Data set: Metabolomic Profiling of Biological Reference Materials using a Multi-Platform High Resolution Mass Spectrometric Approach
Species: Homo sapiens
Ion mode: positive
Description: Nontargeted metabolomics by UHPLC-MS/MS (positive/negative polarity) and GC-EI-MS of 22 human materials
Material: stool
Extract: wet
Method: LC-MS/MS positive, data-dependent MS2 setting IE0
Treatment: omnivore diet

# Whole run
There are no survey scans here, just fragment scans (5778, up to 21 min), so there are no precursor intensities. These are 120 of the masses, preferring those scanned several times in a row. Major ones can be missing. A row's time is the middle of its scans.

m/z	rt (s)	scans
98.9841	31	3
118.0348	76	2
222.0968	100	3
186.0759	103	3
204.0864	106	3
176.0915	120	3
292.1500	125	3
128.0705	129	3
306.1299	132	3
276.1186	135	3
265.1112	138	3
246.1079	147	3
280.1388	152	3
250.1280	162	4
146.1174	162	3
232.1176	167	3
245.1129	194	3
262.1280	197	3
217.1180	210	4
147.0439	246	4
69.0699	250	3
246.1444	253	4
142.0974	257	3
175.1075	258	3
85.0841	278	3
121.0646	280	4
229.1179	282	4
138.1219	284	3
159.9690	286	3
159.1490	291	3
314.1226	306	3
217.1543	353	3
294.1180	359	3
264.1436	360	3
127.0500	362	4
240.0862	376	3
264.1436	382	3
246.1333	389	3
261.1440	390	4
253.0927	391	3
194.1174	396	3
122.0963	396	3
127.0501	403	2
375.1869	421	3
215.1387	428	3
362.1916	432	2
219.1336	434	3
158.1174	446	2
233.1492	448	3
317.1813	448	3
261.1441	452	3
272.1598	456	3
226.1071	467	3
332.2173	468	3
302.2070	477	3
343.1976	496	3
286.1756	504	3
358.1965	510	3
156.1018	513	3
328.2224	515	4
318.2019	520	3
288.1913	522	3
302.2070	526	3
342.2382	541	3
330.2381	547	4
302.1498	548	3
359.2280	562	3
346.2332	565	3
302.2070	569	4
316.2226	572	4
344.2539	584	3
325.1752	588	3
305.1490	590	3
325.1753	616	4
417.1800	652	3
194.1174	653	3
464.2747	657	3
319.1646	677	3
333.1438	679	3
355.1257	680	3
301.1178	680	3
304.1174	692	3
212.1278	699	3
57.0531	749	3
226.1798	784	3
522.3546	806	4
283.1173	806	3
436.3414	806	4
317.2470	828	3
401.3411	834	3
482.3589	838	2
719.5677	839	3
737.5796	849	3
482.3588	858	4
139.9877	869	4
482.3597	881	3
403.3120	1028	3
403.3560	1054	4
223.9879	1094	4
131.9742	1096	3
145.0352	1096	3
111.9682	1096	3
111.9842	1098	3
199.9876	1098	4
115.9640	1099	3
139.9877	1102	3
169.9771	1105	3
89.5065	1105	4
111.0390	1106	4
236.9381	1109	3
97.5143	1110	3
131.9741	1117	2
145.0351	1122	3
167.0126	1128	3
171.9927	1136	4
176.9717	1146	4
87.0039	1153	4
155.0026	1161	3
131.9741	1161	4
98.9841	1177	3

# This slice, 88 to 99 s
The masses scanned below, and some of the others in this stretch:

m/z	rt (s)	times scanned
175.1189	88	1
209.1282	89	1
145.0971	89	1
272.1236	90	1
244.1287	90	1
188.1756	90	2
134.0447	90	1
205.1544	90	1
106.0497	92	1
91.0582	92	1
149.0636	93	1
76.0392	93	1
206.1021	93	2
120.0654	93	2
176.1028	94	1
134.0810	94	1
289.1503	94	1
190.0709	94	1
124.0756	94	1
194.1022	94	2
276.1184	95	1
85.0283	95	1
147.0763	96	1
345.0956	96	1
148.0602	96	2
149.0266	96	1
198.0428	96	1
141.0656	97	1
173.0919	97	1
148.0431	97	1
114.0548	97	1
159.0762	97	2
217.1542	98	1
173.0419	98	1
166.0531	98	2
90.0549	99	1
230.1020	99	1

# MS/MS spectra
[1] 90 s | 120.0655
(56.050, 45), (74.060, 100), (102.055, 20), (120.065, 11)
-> Likely formula C4H9NO3 ([M+H]+, ion C4H10NO3+). (p = 1.00). Likely class: Carboxylic acids and derivatives.
Peak formulas, by exact mass: 56.050: C3H6N+ (loss of CH2O2 + H2O); 74.060: C3H8NO+ (loss of CH2O2); 102.055: C4H8NO2+ (loss of H2O); 120.065: C4H10NO3+ precursor
Candidates for C4H9NO3 [M+H]+, with the chance of each: threonine, CC(O)C(N)C(=O)O 0.10; something else 0.90

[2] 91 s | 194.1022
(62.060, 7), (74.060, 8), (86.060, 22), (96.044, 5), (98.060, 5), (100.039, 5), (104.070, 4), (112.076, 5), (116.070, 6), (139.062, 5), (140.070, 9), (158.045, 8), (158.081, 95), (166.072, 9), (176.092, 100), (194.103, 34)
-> Likely formula C7H15NO5 ([M+H]+, ion C7H16NO5+). (p = 0.97). Likely class: Organooxygen compounds.
Peak formulas, by exact mass: 62.060: C2H8NO+; 74.060: C3H8NO+; 86.060: C4H8NO+; 96.044: C5H6NO+; 98.060: C5H8NO+; 100.039: C4H6NO2+; 104.070: C4H10NO2+ (loss of C3H6O3); 112.076: C6H10NO+; 116.070: C5H10NO2+ (loss of C2H6O3); 140.070: C7H10NO2+ (loss of 3 H2O); 158.081: C7H12NO3+ (loss of 2 H2O); 176.092: C7H14NO4+ (loss of H2O); 194.103: C7H16NO5+ precursor
Candidates for C7H15NO5 [M+H]+, with the chance of each: 5-(ethylamino)oxane-2,3,4,6-tetrol, CCNC1C(O)OC(O)C(O)C1O 0.05; 2-(ethylaminooxy)-3,4,5-trihydroxypentanal, CCNOC(C=O)C(O)C(O)CO 0.04; N-Methylglucosamine, CNC(C=O)C(O)C(O)C(O)CO 0.03; something else 0.88

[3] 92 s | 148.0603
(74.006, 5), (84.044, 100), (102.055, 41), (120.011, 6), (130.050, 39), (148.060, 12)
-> Neutral formula C5H9NO4 ([M+H]+); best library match glutamic acid, SMILES NC(CCC(=O)O)C(=O)O.
Peak formulas, by exact mass: 84.044: C4H6NO+ (loss of CH2O2 + H2O); 102.055: C4H8NO2+ (loss of CH2O2); 130.050: C5H8NO3+ (loss of H2O); 148.060: C5H10NO4+ precursor

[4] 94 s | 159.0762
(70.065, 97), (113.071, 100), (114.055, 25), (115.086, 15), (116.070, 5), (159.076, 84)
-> The ion is C6H11N2O3+. (p = 1.00). Likely class: Carboxylic acids and derivatives.
Peak formulas, by exact mass: 70.065: C4H8N+ (loss of C2H3NO3); 113.071: C5H9N2O+ (loss of CH2O2); 114.055: C5H8NO2+ (loss of CH3NO); 115.086: C5H11N2O+ (loss of CO2); 116.070: C5H10NO2+ (loss of HNCO); 159.076: C6H11N2O3+ precursor

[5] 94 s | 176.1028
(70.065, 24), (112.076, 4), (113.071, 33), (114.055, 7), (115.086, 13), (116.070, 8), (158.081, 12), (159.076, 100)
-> [M+H]+ of Citrulline (C6H13N3O3); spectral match. NC(=O)NCCCC(N)C(=O)O Stereochemistry is not determined. Belongs to Organic acids and derivatives / Carboxylic acids and derivatives.
Peak formulas, by exact mass: 70.065: C4H8N+; 113.071: C5H9N2O+ (loss of CH5NO2); 114.055: C5H8NO2+ (loss of CH6N2O); 115.086: C5H11N2O+ (loss of CH3NO2); 116.070: C5H10NO2+ (piece *CCCC(N)C(=O)O); 159.076: C6H11N2O3+ (loss of NH3)

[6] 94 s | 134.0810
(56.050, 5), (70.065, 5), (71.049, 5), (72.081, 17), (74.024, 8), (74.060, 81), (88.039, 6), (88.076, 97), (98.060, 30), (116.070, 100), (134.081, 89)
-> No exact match. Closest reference: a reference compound, CCCNC(C(=O)O)C(C)O ([M+H]+ 162.1125), shifted by -28.0313 (-C2H4). 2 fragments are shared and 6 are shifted. Formula C5H11NO3, [M+H]+. The link is tentative.
Peak formulas, by exact mass: 56.050: C3H6N+ (loss of C2H6O3); 70.065: C4H8N+ (loss of CH2O2 + H2O); 72.081: C4H10N+ (loss of CH2O3); 74.024: C2H4NO2+ (loss of C3H8O); 74.060: C3H8NO+ (loss of C2H4O2); 88.039: C3H6NO2+ (loss of C2H6O); 88.076: C4H10NO+ (loss of CH2O2); 98.060: C5H8NO+ (loss of 2 H2O); 116.070: C5H10NO2+ (loss of H2O); 134.081: C5H12NO3+ precursor

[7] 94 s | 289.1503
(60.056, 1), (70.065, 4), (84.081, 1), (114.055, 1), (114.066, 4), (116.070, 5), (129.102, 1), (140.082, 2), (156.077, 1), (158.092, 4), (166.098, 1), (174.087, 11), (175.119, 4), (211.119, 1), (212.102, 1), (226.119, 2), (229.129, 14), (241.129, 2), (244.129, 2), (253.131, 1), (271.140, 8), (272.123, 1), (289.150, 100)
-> The ion is C11H21N4O5+. Another ion of the same compound would help confirm this. (p = 0.93).
Peak formulas, by exact mass: 70.065: C4H8N+; 84.081: C5H10N+; 114.055: C5H8NO2+; 114.066: C4H8N3O+; 116.070: C5H10NO2+; 129.102: C6H13N2O+; 140.082: C6H10N3O+; 156.077: C6H10N3O2+; 158.092: C6H12N3O2+; 166.098: C8H12N3O+; 174.087: C6H12N3O3+; 175.119: C6H15N4O2+; 211.119: C9H15N4O2+ (loss of C2H6O3); 212.102: C9H14N3O3+ (loss of C2H7NO2); 226.119: C10H16N3O3+ (loss of CH5NO2); 229.129: C9H17N4O3+ (loss of C2H4O2); 241.129: C10H17N4O3+ (loss of CH4O2); 244.129: C10H18N3O4+ (loss of CH3NO); 271.140: C11H19N4O4+ (loss of H2O); 272.123: C11H18N3O5+ (loss of NH3); 289.150: C11H21N4O5+ precursor

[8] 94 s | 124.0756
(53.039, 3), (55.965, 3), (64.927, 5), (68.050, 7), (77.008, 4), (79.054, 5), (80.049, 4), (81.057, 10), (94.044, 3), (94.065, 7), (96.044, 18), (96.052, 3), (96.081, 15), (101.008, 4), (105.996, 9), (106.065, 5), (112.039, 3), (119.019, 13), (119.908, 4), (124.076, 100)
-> Likely formula C7H9NO ([M+H]+, ion C7H10NO+). (p = 0.87).
Peak formulas, by exact mass: 53.039: C4H5+ (loss of C3H5NO); 68.050: C4H6N+ (loss of C3H4O); 79.054: C6H7+ (loss of CH3NO); 80.049: C5H6N+ (loss of C2H4O); 94.065: C6H8N+ (loss of CH2O); 96.044: C5H6NO+ (loss of C2H4); 96.081: C6H10N+ (loss of CO); 106.065: C7H8N+ (loss of H2O); 124.076: C7H10NO+ precursor
Candidates for C7H9NO [M+H]+, with the chance of each: 1-Ethyl-1H-pyrrole-2-carbaldehyde, CCn1cccc1C=O 0.36; 5-methyl-1,3-dihydroazepin-2-one, CC1=CCC(=O)NC=C1 0.25; 4-Ethyl-1H-pyrrole-2-carbaldehyde, CCc1c[nH]c(C=O)c1 0.05; 2,6-dimethyl-1H-pyridin-4-one, Cc1cc(=O)cc(C)[nH]1 0.03; something else 0.31

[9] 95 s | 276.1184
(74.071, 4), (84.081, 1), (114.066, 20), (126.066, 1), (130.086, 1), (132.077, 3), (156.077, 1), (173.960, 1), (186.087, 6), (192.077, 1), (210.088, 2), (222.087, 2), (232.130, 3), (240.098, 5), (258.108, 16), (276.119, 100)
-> The ion is C10H18N3O6+. (p = 0.99).
Peak formulas, by exact mass: 84.081: C5H10N+; 114.066: C4H8N3O+; 126.066: C5H8N3O+; 130.086: C6H12NO2+; 132.077: C4H10N3O2+; 156.077: C6H10N3O2+; 186.087: C7H12N3O3+ (loss of C3H6O3); 192.077: C9H10N3O2+; 210.088: C9H12N3O3+; 222.087: C10H12N3O3+ (loss of 3 H2O); 232.130: C9H18N3O4+ (loss of CO2); 240.098: C10H14N3O4+ (loss of 2 H2O); 258.108: C10H16N3O5+ (loss of H2O); 276.119: C10H18N3O6+ precursor

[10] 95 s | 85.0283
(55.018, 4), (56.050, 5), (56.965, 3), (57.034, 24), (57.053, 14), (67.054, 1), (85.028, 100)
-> The ion is C4H5O2+. (p = 0.98).
Peak formulas, by exact mass: 55.018: C3H3O+ (loss of CH2O); 57.034: C3H5O+ (loss of CO); 85.028: C4H5O2+ precursor
Candidates for C4H6O3 [M+H-H2O]+, with the chance of each: Succinic acid semialdehyde, O=CCCC(=O)O 0.10; something else 0.90

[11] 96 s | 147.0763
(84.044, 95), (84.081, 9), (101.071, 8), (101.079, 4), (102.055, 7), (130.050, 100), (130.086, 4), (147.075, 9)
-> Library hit: Glutamine; C5H10N2O3; [M+H]+; NC(=O)CCC(N)C(=O)O. Compound class: Carboxylic acids and derivatives.
Peak formulas, by exact mass: 84.044: C4H6NO+ (loss of CH5NO2); 101.071: C4H9N2O+ (loss of CH2O2); 102.055: C4H8NO2+ (loss of CH3NO); 130.050: C5H8NO3+ (loss of NH3); 147.075: C5H11N2O3+ precursor

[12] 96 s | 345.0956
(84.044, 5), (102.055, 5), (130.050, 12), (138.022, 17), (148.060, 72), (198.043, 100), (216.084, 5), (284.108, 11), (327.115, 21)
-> Candidate ion formulas, none certain: C10H21N2O9S+ 0.15; C12H18N4O6P+ 0.09. Low-mass fragments fit 148.060 C5H10NO4+, 130.050 C5H8NO3+, 102.055 C4H8NO2+, 84.044 C4H6NO+.

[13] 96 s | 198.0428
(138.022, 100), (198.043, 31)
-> The ion is C5H12NO5S+. (p = 0.93).
Peak formulas, by exact mass: 138.022: C3H8NO3S+ (loss of C2H4O2); 198.043: C5H12NO5S+ precursor

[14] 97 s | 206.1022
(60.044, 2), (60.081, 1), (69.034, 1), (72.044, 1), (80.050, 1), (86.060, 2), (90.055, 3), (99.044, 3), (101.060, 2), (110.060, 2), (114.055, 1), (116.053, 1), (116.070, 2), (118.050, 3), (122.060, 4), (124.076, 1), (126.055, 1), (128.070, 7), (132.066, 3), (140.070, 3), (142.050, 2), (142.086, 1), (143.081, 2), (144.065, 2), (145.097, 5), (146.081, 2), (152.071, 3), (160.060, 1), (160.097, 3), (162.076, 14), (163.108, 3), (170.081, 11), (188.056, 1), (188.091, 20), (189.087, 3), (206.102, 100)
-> The ion is C8H16NO5+. (p = 0.99).
Peak formulas, by exact mass: 60.044: C2H6NO+; 60.081: C3H10N+; 69.034: C4H5O+; 72.044: C3H6NO+; 80.050: C5H6N+; 86.060: C4H8NO+; 90.055: C3H8NO2+; 99.044: C5H7O2+; 101.060: C5H9O2+; 110.060: C6H8NO+; 114.055: C5H8NO2+ (loss of C3H8O3); 116.070: C5H10NO2+ (loss of C3H6O3); 118.050: C4H8NO3+ (loss of C4H8O2); 122.060: C7H8NO+; 124.076: C7H10NO+; 126.055: C6H8NO2+; 128.070: C6H10NO2+ (loss of C2H6O3); 132.066: C5H10NO3+ (loss of C3H6O2); 140.070: C7H10NO2+; 142.050: C6H8NO3+; 142.086: C7H12NO2+ (loss of CH2O2 + H2O); 144.065: C6H10NO3+ (loss of C2H6O2); 146.081: C6H12NO3+ (loss of C2H4O2); 152.071: C8H10NO2+ (loss of 3 H2O); 160.060: C6H10NO4+ (loss of C2H6O); 160.097: C7H14NO3+ (loss of CH2O2); 162.076: C6H12NO4+ (loss of C2H4O); 170.081: C8H12NO3+ (loss of 2 H2O); 188.091: C8H14NO4+ (loss of H2O); 206.102: C8H16NO5+ precursor

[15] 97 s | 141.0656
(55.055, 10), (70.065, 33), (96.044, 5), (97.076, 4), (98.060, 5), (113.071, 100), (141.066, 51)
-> The ion is C6H9N2O2+. (p = 1.00).
Peak formulas, by exact mass: 55.055: C4H7+ (loss of C2H2N2O2); 70.065: C4H8N+ (loss of C2HNO2); 96.044: C5H6NO+ (loss of CH3NO); 97.076: C5H9N2+ (loss of CO2); 98.060: C5H8NO+ (loss of HNCO); 113.071: C5H9N2O+ (loss of CO); 141.066: C6H9N2O2+ precursor

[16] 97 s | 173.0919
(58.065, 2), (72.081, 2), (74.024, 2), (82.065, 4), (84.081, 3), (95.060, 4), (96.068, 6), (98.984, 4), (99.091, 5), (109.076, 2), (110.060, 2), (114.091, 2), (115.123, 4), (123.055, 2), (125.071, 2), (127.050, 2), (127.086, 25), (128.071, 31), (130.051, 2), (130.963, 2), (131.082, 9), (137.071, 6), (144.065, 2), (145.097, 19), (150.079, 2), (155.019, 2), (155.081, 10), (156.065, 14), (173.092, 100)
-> The ion is C7H13N2O3+. (p = 0.98).
Peak formulas, by exact mass: 58.065: C3H8N+; 72.081: C4H10N+; 74.024: C2H4NO2+ (loss of C5H9NO); 82.065: C5H8N+ (loss of C2H5NO3); 84.081: C5H10N+ (loss of C2H3NO3); 95.060: C5H7N2+ (loss of C2H6O3); 99.091: C5H11N2+ (loss of C2H2O3); 109.076: C6H9N2+ (loss of CH2O2 + H2O); 110.060: C6H8NO+ (loss of CH5NO2); 114.091: C6H12NO+ (loss of CHNO2); 123.055: C6H7N2O+; 125.071: C6H9N2O+ (loss of CH4O2); 127.050: C5H7N2O2+ (loss of C2H6O); 127.086: C6H11N2O+ (loss of CH2O2); 128.071: C6H10NO2+ (loss of CH3NO); 130.051: C5H8NO3+ (loss of C2H5N); 131.082: C5H11N2O2+ (loss of C2H2O); 137.071: C7H9N2O+ (loss of 2 H2O); 144.065: C6H10NO3+ (loss of CH3N); 145.097: C6H13N2O2+ (loss of CO); 155.081: C7H11N2O2+ (loss of H2O); 156.065: C7H10NO3+ (loss of NH3); 173.092: C7H13N2O3+ precursor

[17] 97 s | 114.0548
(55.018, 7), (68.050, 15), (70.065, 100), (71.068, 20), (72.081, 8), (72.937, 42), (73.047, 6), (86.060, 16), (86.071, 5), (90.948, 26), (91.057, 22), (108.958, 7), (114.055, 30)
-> The ion is C5H8NO2+. (p = 1.00).
Peak formulas, by exact mass: 55.018: C3H3O+ (loss of C2H5NO); 68.050: C4H6N+ (loss of CH2O2); 70.065: C4H8N+ (loss of CO2); 86.060: C4H8NO+ (loss of CO); 114.055: C5H8NO2+ precursor
Candidates for C5H9NO3 [M+H-H2O]+, with the chance of each: 5-aminolevulinic acid, NCC(=O)CCC(=O)O 0.07; Glutamate-1-semialdehyde, NC(C=O)CCC(=O)O 0.03; something else 0.90

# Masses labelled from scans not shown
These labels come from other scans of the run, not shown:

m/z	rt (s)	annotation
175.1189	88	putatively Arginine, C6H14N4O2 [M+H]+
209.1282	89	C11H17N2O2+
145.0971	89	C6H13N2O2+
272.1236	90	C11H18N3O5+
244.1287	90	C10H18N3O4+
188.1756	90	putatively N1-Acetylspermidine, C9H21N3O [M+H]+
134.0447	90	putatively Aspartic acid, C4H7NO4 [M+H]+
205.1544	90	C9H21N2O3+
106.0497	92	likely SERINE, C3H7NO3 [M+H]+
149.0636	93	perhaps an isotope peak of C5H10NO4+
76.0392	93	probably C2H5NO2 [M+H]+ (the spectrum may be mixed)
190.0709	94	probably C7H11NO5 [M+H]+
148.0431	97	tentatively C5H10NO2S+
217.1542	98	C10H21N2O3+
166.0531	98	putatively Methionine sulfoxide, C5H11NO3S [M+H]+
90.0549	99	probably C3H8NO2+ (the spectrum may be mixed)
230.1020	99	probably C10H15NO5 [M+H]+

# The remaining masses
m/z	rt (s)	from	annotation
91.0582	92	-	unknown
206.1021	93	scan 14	C8H16NO5+
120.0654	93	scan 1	probably C4H9NO3 [M+H]+
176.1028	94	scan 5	putatively Citrulline, C6H13N3O3 [M+H]+
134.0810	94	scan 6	probably C5H11NO3 [M+H]+
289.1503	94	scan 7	probably C11H21N4O5+
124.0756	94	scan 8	probably C7H9NO [M+H]+
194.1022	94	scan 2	probably C7H15NO5 [M+H]+
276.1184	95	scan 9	C10H18N3O6+
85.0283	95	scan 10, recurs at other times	C4H5O2+ (perhaps background, or a peak's tail)
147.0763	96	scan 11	putatively Glutamine, C5H10N2O3 [M+H]+
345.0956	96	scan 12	unknown
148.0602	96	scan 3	putatively glutamic acid, C5H9NO4 [M+H]+
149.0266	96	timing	probably [M+H-NH3]+ of the molecule that gives 166.0531 (putatively Methionine sulfoxide)
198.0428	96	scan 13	C5H12NO5S+
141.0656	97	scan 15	C6H9N2O2+
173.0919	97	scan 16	C7H13N2O3+
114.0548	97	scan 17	C5H8NO2+
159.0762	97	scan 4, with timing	probably [M+H-NH3]+ of the molecule that gives 176.1028 (putatively Citrulline)
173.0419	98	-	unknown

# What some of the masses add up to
- At 94 s, 2 masses probably come from one molecule, putatively Citrulline (C6H13N3O3): 176.1028 [M+H]+ and 159.0762 [M+H-NH3]+.
- At 98 s, 2 masses probably come from one molecule, putatively Methionine sulfoxide (C5H11NO3S): 166.0531 [M+H]+ and 149.0266 [M+H-NH3]+.